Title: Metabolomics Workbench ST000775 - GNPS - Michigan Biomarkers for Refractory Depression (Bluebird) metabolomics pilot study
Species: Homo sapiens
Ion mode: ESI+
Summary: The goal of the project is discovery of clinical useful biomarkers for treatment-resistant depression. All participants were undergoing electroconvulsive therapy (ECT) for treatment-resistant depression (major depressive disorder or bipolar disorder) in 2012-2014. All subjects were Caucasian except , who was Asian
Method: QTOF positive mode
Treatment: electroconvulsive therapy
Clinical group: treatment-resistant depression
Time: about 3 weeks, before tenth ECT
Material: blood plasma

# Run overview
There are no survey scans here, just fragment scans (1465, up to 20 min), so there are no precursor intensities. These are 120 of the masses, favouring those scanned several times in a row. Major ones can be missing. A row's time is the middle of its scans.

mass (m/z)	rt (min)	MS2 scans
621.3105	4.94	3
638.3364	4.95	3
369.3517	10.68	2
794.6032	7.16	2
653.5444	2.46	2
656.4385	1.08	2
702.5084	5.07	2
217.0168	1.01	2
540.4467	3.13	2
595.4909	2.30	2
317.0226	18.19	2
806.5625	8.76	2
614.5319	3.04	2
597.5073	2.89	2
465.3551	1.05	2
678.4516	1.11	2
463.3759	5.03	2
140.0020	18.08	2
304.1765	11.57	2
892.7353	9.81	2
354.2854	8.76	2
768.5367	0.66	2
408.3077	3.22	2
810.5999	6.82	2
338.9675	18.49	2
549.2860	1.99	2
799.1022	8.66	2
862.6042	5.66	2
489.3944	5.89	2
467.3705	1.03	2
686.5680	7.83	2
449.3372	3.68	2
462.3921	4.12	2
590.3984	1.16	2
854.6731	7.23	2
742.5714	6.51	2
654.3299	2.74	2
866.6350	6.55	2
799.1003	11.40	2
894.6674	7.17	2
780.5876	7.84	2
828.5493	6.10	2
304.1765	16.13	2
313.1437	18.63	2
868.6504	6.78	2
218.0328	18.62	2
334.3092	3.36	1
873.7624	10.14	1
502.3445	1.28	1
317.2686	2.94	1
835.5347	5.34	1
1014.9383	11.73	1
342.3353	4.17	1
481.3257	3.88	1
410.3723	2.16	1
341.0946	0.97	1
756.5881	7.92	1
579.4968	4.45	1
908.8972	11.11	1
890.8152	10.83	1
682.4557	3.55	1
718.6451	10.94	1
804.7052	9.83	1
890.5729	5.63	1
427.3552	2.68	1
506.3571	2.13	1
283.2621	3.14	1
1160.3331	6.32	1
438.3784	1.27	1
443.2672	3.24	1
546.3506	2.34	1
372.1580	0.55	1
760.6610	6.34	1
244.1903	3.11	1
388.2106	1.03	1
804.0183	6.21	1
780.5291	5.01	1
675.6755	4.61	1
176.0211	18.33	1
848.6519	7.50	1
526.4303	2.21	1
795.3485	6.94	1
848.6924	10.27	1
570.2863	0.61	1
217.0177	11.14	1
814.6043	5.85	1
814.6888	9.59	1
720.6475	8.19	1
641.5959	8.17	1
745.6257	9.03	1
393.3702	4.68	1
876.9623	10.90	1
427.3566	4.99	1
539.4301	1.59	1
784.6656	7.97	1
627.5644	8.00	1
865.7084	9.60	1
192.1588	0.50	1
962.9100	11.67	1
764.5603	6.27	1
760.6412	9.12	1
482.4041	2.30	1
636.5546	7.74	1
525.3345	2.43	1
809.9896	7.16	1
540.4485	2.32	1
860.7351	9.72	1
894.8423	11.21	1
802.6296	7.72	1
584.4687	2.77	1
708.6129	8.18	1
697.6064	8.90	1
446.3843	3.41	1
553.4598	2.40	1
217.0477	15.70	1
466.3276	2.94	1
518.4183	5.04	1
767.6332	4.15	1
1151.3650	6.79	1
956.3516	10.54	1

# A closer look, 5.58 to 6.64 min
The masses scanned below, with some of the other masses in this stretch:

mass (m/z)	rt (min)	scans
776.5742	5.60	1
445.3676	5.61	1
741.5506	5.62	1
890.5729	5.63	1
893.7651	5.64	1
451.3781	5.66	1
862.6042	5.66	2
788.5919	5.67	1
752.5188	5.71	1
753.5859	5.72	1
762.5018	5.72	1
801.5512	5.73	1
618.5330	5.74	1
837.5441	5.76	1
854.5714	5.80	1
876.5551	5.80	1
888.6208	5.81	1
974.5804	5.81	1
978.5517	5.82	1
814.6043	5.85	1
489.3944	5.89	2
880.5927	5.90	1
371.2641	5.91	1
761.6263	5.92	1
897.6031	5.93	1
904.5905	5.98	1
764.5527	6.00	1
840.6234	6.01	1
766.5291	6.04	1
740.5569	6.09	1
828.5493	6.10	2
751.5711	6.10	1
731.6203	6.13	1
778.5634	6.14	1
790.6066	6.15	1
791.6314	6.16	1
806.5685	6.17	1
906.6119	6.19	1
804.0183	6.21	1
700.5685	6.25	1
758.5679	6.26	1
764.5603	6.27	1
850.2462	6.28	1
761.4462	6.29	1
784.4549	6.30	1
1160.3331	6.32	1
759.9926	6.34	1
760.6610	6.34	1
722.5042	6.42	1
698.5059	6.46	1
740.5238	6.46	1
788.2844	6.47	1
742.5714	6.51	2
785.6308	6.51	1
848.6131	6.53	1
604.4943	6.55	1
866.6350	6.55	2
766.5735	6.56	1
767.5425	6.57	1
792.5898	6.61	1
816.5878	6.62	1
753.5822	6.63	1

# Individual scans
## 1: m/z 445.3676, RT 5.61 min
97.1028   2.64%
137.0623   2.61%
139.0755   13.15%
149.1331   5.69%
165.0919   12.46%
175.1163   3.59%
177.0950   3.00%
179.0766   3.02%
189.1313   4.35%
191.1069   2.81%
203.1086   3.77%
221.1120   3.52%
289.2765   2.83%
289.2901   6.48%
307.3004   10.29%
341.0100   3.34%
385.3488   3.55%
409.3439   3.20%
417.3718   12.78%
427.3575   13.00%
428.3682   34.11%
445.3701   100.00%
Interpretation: Ion formula probably C29H49O3+.
Assigned peaks:
  139.0755 C8H11O2+
  149.1331 C11H17+
  165.0919 C10H13O2+
  191.1069 C12H15O2+
  203.1086 C13H15O2+
  289.2765 C17H37O3+
  289.2901 C21H37+
  307.3004 C21H39O+
  385.3488 C27H45O+ (C2H4O2 lost)
  417.3718 C28H49O2+ (CO lost)
  427.3575 C29H47O2+ (H2O lost)
  428.3682 C29H48O2+•
  445.3701 C29H49O3+ (precursor)

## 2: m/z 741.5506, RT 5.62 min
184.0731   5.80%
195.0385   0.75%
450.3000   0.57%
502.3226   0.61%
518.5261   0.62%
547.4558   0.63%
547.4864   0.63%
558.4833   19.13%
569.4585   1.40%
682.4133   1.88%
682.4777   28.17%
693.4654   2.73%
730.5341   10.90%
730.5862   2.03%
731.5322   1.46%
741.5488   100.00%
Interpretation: Likely formula C39H79N2O7P ([M+Na]+, ion C39H79N2NaO7P+). Likely class: Sphingolipids.
Assigned peaks:
  682.4777 C36H70NNaO7P+ (C3H9N lost)
  741.5488 C39H79N2NaO7P+ (precursor)

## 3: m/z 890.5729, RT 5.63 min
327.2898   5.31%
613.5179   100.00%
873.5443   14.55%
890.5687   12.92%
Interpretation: Likely formula C46H81O13P ([M+NH4]+, ion C46H85NO13P+). Likely class: Glycerophospholipids.
Assigned peaks:
  327.2898 C20H39O3+
  613.5179 C40H69O4+
  890.5687 C46H85NO13P+ (precursor)

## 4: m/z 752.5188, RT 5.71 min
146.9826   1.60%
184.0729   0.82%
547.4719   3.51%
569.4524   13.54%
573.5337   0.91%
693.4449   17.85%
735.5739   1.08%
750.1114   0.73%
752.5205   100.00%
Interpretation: Likely formula C40H76NO8P ([M+Na]+, ion C40H76NNaO8P+). Likely class: Glycerophospholipids.
Assigned peaks:
  146.9826 C2H5NaO4P+
  693.4449 C37H67NaO8P+ (C3H9N lost)
  752.5205 C40H76NNaO8P+ (precursor)

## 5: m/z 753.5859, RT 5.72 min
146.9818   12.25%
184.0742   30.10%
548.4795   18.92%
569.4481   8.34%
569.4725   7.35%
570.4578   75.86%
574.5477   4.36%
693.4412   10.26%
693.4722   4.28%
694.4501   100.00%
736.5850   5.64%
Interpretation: Ion formula probably C43H82N2O6P+.

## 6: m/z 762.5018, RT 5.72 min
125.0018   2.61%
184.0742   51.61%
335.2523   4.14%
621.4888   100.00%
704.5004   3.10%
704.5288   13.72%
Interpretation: Ion formula probably C43H73NO8P+. A better scan would help confirm this.
Assigned peaks:
  184.0742 C5H15NO4P+
  621.4888 C41H65O4+

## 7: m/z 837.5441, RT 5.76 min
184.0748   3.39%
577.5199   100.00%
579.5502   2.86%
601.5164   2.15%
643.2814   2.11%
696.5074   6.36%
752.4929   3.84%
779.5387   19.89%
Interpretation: [M+H]+ of PI 34:1, C43H81O13P.
Assigned peaks:
  577.5199 C37H69O4+

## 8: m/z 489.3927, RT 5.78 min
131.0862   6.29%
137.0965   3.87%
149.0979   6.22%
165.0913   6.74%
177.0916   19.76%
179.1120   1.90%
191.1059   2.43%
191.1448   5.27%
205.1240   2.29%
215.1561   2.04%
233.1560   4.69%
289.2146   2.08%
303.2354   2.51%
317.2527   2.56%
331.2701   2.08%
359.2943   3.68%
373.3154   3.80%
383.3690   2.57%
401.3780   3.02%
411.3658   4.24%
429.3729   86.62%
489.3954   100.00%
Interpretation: Ion formula C31H53O4+; adduct and structure open.
Assigned peaks:
  131.0862 C10H11+
  137.0965 C9H13O+
  165.0913 C10H13O2+
  177.0916 C11H13O2+
  191.1448 C13H19O+
  359.2943 C24H39O2+
  411.3658 C29H47O+ (C2H6O3 lost)
  429.3729 C29H49O2+ (C2H4O2 lost)
  489.3954 C31H53O4+ (precursor)

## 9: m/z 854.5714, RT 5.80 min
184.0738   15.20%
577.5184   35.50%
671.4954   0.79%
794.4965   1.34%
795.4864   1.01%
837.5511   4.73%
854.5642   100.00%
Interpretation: Appears at about the same time as scan 7, and the two masses fit one molecule, C43H81O13P, as [M+H]+ there and [M+NH4]+ here. The ion is then C43H85NO13P+.
Assigned peaks:
  184.0738 C5H15NO4P+
  577.5184 C37H69O4+
  837.5511 C43H82O13P+ (NH3 lost)

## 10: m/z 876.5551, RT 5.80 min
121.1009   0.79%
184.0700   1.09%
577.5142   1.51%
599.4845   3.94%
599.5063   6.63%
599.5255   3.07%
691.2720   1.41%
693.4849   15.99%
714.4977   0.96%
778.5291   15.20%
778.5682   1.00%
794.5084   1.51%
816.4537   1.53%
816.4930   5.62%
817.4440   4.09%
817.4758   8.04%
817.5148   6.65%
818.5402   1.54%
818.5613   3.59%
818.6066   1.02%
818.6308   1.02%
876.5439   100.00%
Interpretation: Level 4: C45H83NO13P+.
Assigned peaks:
  121.1009 C9H13+
  599.5063 C39H67O4+
  599.5255 C36H71O6+
  817.5148 C42H76NO12P+•

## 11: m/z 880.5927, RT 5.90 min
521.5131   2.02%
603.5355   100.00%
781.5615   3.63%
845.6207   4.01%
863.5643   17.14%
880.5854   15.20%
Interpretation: Fragments are those of a phosphatidylinositol. Mass fits PI 36:2, C45H83O13P, as [M+NH4]+.
Assigned peaks:
  603.5355 C39H71O4+
  863.5643 C45H84O13P+ (NH3 lost)
  880.5854 C45H87NO13P+ (precursor)

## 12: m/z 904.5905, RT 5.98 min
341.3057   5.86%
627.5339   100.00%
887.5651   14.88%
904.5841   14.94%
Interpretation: Likely formula C47H83O13P ([M+NH4]+, ion C47H87NO13P+). Likely class: Glycerophospholipids.
Assigned peaks:
  341.3057 C21H41O3+
  627.5339 C41H71O4+
  887.5651 C47H84O13P+ (NH3 lost)
  904.5841 C47H87NO13P+ (precursor)

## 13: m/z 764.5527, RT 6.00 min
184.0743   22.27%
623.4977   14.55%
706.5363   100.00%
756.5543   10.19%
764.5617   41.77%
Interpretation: Likely the lipid PC O-36:6 (C44H78NO7P, [M+H]+).
Assigned peaks:
  184.0743 C5H15NO4P+
  706.5363 C42H75O6P+•
  764.5617 C44H79NO7P+ (precursor)

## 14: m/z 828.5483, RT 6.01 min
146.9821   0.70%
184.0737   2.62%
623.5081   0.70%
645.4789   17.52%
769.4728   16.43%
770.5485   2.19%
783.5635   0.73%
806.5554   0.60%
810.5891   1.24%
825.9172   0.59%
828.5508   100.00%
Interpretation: Likely formula C46H80NO8P ([M+Na]+, ion C46H80NNaO8P+). Likely class: Glycerophospholipids.

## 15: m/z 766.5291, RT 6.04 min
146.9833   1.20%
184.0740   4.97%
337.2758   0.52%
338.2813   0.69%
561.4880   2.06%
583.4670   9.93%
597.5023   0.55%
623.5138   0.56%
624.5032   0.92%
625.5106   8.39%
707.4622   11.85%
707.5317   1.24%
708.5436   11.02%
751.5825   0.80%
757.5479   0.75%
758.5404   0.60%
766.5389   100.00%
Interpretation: Ion formula C41H78NNaO8P+; adduct and structure open. Likely class: Glycerophospholipids.
Assigned peaks:
  146.9833 C2H5NaO4P+
  337.2758 C21H37O3+
  624.5032 C40H66NO4+
  707.4622 C38H69NaO8P+ (C3H9N lost)
  766.5389 C41H78NNaO8P+ (precursor)

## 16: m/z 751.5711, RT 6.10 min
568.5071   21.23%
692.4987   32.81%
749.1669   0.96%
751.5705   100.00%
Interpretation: Likely formula C41H81N2O6P ([M+Na]+, ion C41H81N2NaO6P+). Likely class: Sphingolipids.
Assigned peaks:
  692.4987 C38H72NNaO6P+ (C3H9N lost)
  751.5705 C41H81N2NaO6P+ (precursor)

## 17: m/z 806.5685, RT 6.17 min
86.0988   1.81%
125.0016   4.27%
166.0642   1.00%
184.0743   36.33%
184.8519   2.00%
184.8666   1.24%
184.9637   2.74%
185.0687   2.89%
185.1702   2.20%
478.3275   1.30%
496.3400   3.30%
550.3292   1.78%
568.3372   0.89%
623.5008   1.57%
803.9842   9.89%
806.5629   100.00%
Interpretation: Elutes with scan 14, and the two masses fit one molecule, C46H80NO8P, as [M+Na]+ there and [M+H]+ here. [M+H]+ of PC 38:6, C46H80NO8P (rule-based lipid annotation).
Assigned peaks:
  184.0743 C5H15NO4P+
  496.3400 C24H51NO7P+
  550.3292 C30H49NO6P+
  806.5629 C46H81NO8P+ (precursor)

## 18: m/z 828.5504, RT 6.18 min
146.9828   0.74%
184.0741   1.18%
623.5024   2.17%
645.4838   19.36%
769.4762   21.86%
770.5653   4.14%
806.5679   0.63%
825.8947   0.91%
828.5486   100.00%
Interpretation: Elutes with scan 17, and together they fit one molecule, C46H80NO8P, as [M+H]+ there and [M+Na]+ here. That would make the ion C46H80NNaO8P+.
Assigned peaks:
  769.4762 C43H71NaO8P+ (C3H9N lost)
  828.5486 C46H80NNaO8P+ (precursor)

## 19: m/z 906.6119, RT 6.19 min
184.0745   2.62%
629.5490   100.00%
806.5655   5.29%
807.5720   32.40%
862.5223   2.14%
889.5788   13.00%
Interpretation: Likely formula C47H85O13P ([M+NH4]+, ion C47H89NO13P+). Likely class: Glycerophospholipids.
Assigned peaks:
  629.5490 C41H73O4+
  889.5788 C47H86O13P+ (NH3 lost)

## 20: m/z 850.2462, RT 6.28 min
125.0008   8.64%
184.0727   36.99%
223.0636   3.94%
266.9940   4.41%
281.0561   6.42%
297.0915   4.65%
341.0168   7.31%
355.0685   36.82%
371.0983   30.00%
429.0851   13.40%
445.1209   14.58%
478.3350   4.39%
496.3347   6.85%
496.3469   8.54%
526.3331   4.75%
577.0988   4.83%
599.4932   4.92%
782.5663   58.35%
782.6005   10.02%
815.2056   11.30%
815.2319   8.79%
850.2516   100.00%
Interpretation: Likely siloxane background ion. A better scan would help confirm this.

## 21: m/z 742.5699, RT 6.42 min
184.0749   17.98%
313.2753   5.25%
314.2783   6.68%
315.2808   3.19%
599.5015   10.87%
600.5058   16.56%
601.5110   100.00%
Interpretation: Likely the lipid PC O-34:3 (C42H80NO7P, [M+H]+). A better scan would help confirm this.
Assigned peaks:
  184.0749 C5H15NO4P+
  313.2753 C19H37O3+
  599.5015 C39H67O4+

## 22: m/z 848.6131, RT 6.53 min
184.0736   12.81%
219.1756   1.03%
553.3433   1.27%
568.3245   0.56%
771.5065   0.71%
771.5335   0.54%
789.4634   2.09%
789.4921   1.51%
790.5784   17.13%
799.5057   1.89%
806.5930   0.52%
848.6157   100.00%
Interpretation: Ion formula probably C49H87NO8P+. Likely class: Glycerophospholipids. A better scan would help confirm this.
Assigned peaks:
  184.0736 C5H15NO4P+
  219.1756 C15H23O+
  790.5784 C46H81NO7P+ (C3H6O lost)
  848.6157 C49H87NO8P+ (precursor)

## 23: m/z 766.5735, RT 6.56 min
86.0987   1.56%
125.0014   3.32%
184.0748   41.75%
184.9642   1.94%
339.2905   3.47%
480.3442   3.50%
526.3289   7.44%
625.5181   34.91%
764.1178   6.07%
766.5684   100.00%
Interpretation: Lipid: PC O-36:5 (C44H80NO7P, [M+H]+). Only the total of carbons and double bonds is known.
Assigned peaks:
  184.0748 C5H15NO4P+
  339.2905 C21H39O3+
  480.3442 C24H51NO6P+
  526.3289 C28H49NO6P+
  766.5684 C44H81NO7P+ (precursor)

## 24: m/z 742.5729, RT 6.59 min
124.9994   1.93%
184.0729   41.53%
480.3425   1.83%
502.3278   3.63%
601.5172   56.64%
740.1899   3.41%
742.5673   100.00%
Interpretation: Lipid: PC O-34:3 (C42H80NO7P, [M+H]+).
Assigned peaks:
  184.0729 C5H15NO4P+
  502.3278 C26H49NO6P+
  601.5172 C39H69O4+

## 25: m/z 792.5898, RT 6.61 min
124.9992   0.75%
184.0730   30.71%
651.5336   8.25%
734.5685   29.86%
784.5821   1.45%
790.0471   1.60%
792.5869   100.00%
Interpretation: Level 3: PC O-38:6 | C46H82NO7P | [M+H]+.
Assigned peaks:
  184.0730 C5H15NO4P+
  792.5869 C46H83NO7P+ (precursor)

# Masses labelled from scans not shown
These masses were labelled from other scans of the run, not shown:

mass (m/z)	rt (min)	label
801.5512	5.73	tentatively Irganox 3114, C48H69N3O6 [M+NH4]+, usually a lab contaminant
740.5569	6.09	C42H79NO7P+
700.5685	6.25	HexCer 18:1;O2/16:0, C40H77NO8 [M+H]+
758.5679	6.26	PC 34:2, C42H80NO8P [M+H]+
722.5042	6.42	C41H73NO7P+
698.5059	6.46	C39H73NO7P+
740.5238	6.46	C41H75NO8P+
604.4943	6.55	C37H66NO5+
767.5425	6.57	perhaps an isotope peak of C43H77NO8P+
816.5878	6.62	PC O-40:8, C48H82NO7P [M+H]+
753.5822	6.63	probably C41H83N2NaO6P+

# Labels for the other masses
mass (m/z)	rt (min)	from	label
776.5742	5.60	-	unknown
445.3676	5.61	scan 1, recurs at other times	tentatively C29H49O3+ (perhaps background, or a peak's tail)
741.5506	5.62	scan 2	probably C39H79N2O7P [M+Na]+
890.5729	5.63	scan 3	probably C46H81O13P [M+NH4]+
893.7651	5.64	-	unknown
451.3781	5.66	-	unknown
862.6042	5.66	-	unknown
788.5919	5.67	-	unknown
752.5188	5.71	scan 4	probably C40H76NO8P [M+Na]+
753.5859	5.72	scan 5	tentatively C43H82N2O6P+
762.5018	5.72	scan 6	tentatively C43H73NO8P+
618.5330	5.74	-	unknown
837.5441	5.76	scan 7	PI 34:1, C43H81O13P [M+H]+
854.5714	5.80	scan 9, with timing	probably [M+NH4]+ of the molecule that gives 837.5441 (PI 34:1)
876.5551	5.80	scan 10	C45H83NO13P+
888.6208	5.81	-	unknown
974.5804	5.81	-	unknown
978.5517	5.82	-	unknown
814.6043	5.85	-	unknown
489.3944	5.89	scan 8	C31H53O4+
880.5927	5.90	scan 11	PI 36:2, C45H83O13P [M+NH4]+
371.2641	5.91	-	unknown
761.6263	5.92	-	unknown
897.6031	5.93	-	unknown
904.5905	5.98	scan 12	probably C47H83O13P [M+NH4]+
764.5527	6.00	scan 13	likely PC O-36:6, C44H78NO7P [M+H]+
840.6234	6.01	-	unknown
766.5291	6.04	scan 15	C41H78NNaO8P+
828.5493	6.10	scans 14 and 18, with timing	probably [M+Na]+ of the molecule that gives 806.5685 (PC 38:6)
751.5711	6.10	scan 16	probably C41H81N2O6P [M+Na]+
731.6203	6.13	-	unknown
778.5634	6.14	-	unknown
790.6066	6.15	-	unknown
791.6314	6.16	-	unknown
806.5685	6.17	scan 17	PC 38:6, C46H80NO8P [M+H]+
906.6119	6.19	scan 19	probably C47H85O13P [M+NH4]+
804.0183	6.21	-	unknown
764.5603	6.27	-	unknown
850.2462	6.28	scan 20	probably a siloxane background ion
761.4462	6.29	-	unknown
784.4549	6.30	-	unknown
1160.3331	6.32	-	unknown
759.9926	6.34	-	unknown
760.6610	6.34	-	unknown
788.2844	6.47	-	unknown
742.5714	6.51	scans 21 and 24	likely PC O-34:3, C42H80NO7P [M+H]+
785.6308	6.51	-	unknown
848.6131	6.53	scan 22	tentatively C49H87NO8P+
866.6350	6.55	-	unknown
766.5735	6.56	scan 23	PC O-36:5, C44H80NO7P [M+H]+
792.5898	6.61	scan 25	PC O-38:6, C46H82NO7P [M+H]+

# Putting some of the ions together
- At 5.76 min, 2 masses probably come from one molecule, PI 34:1 (C43H81O13P): 837.5441 [M+H]+ and 854.5714 [M+NH4]+.
- At 6.17 min, 2 masses probably come from one molecule, PC 38:6 (C46H80NO8P): 806.5685 [M+H]+ and 828.5493 [M+Na]+.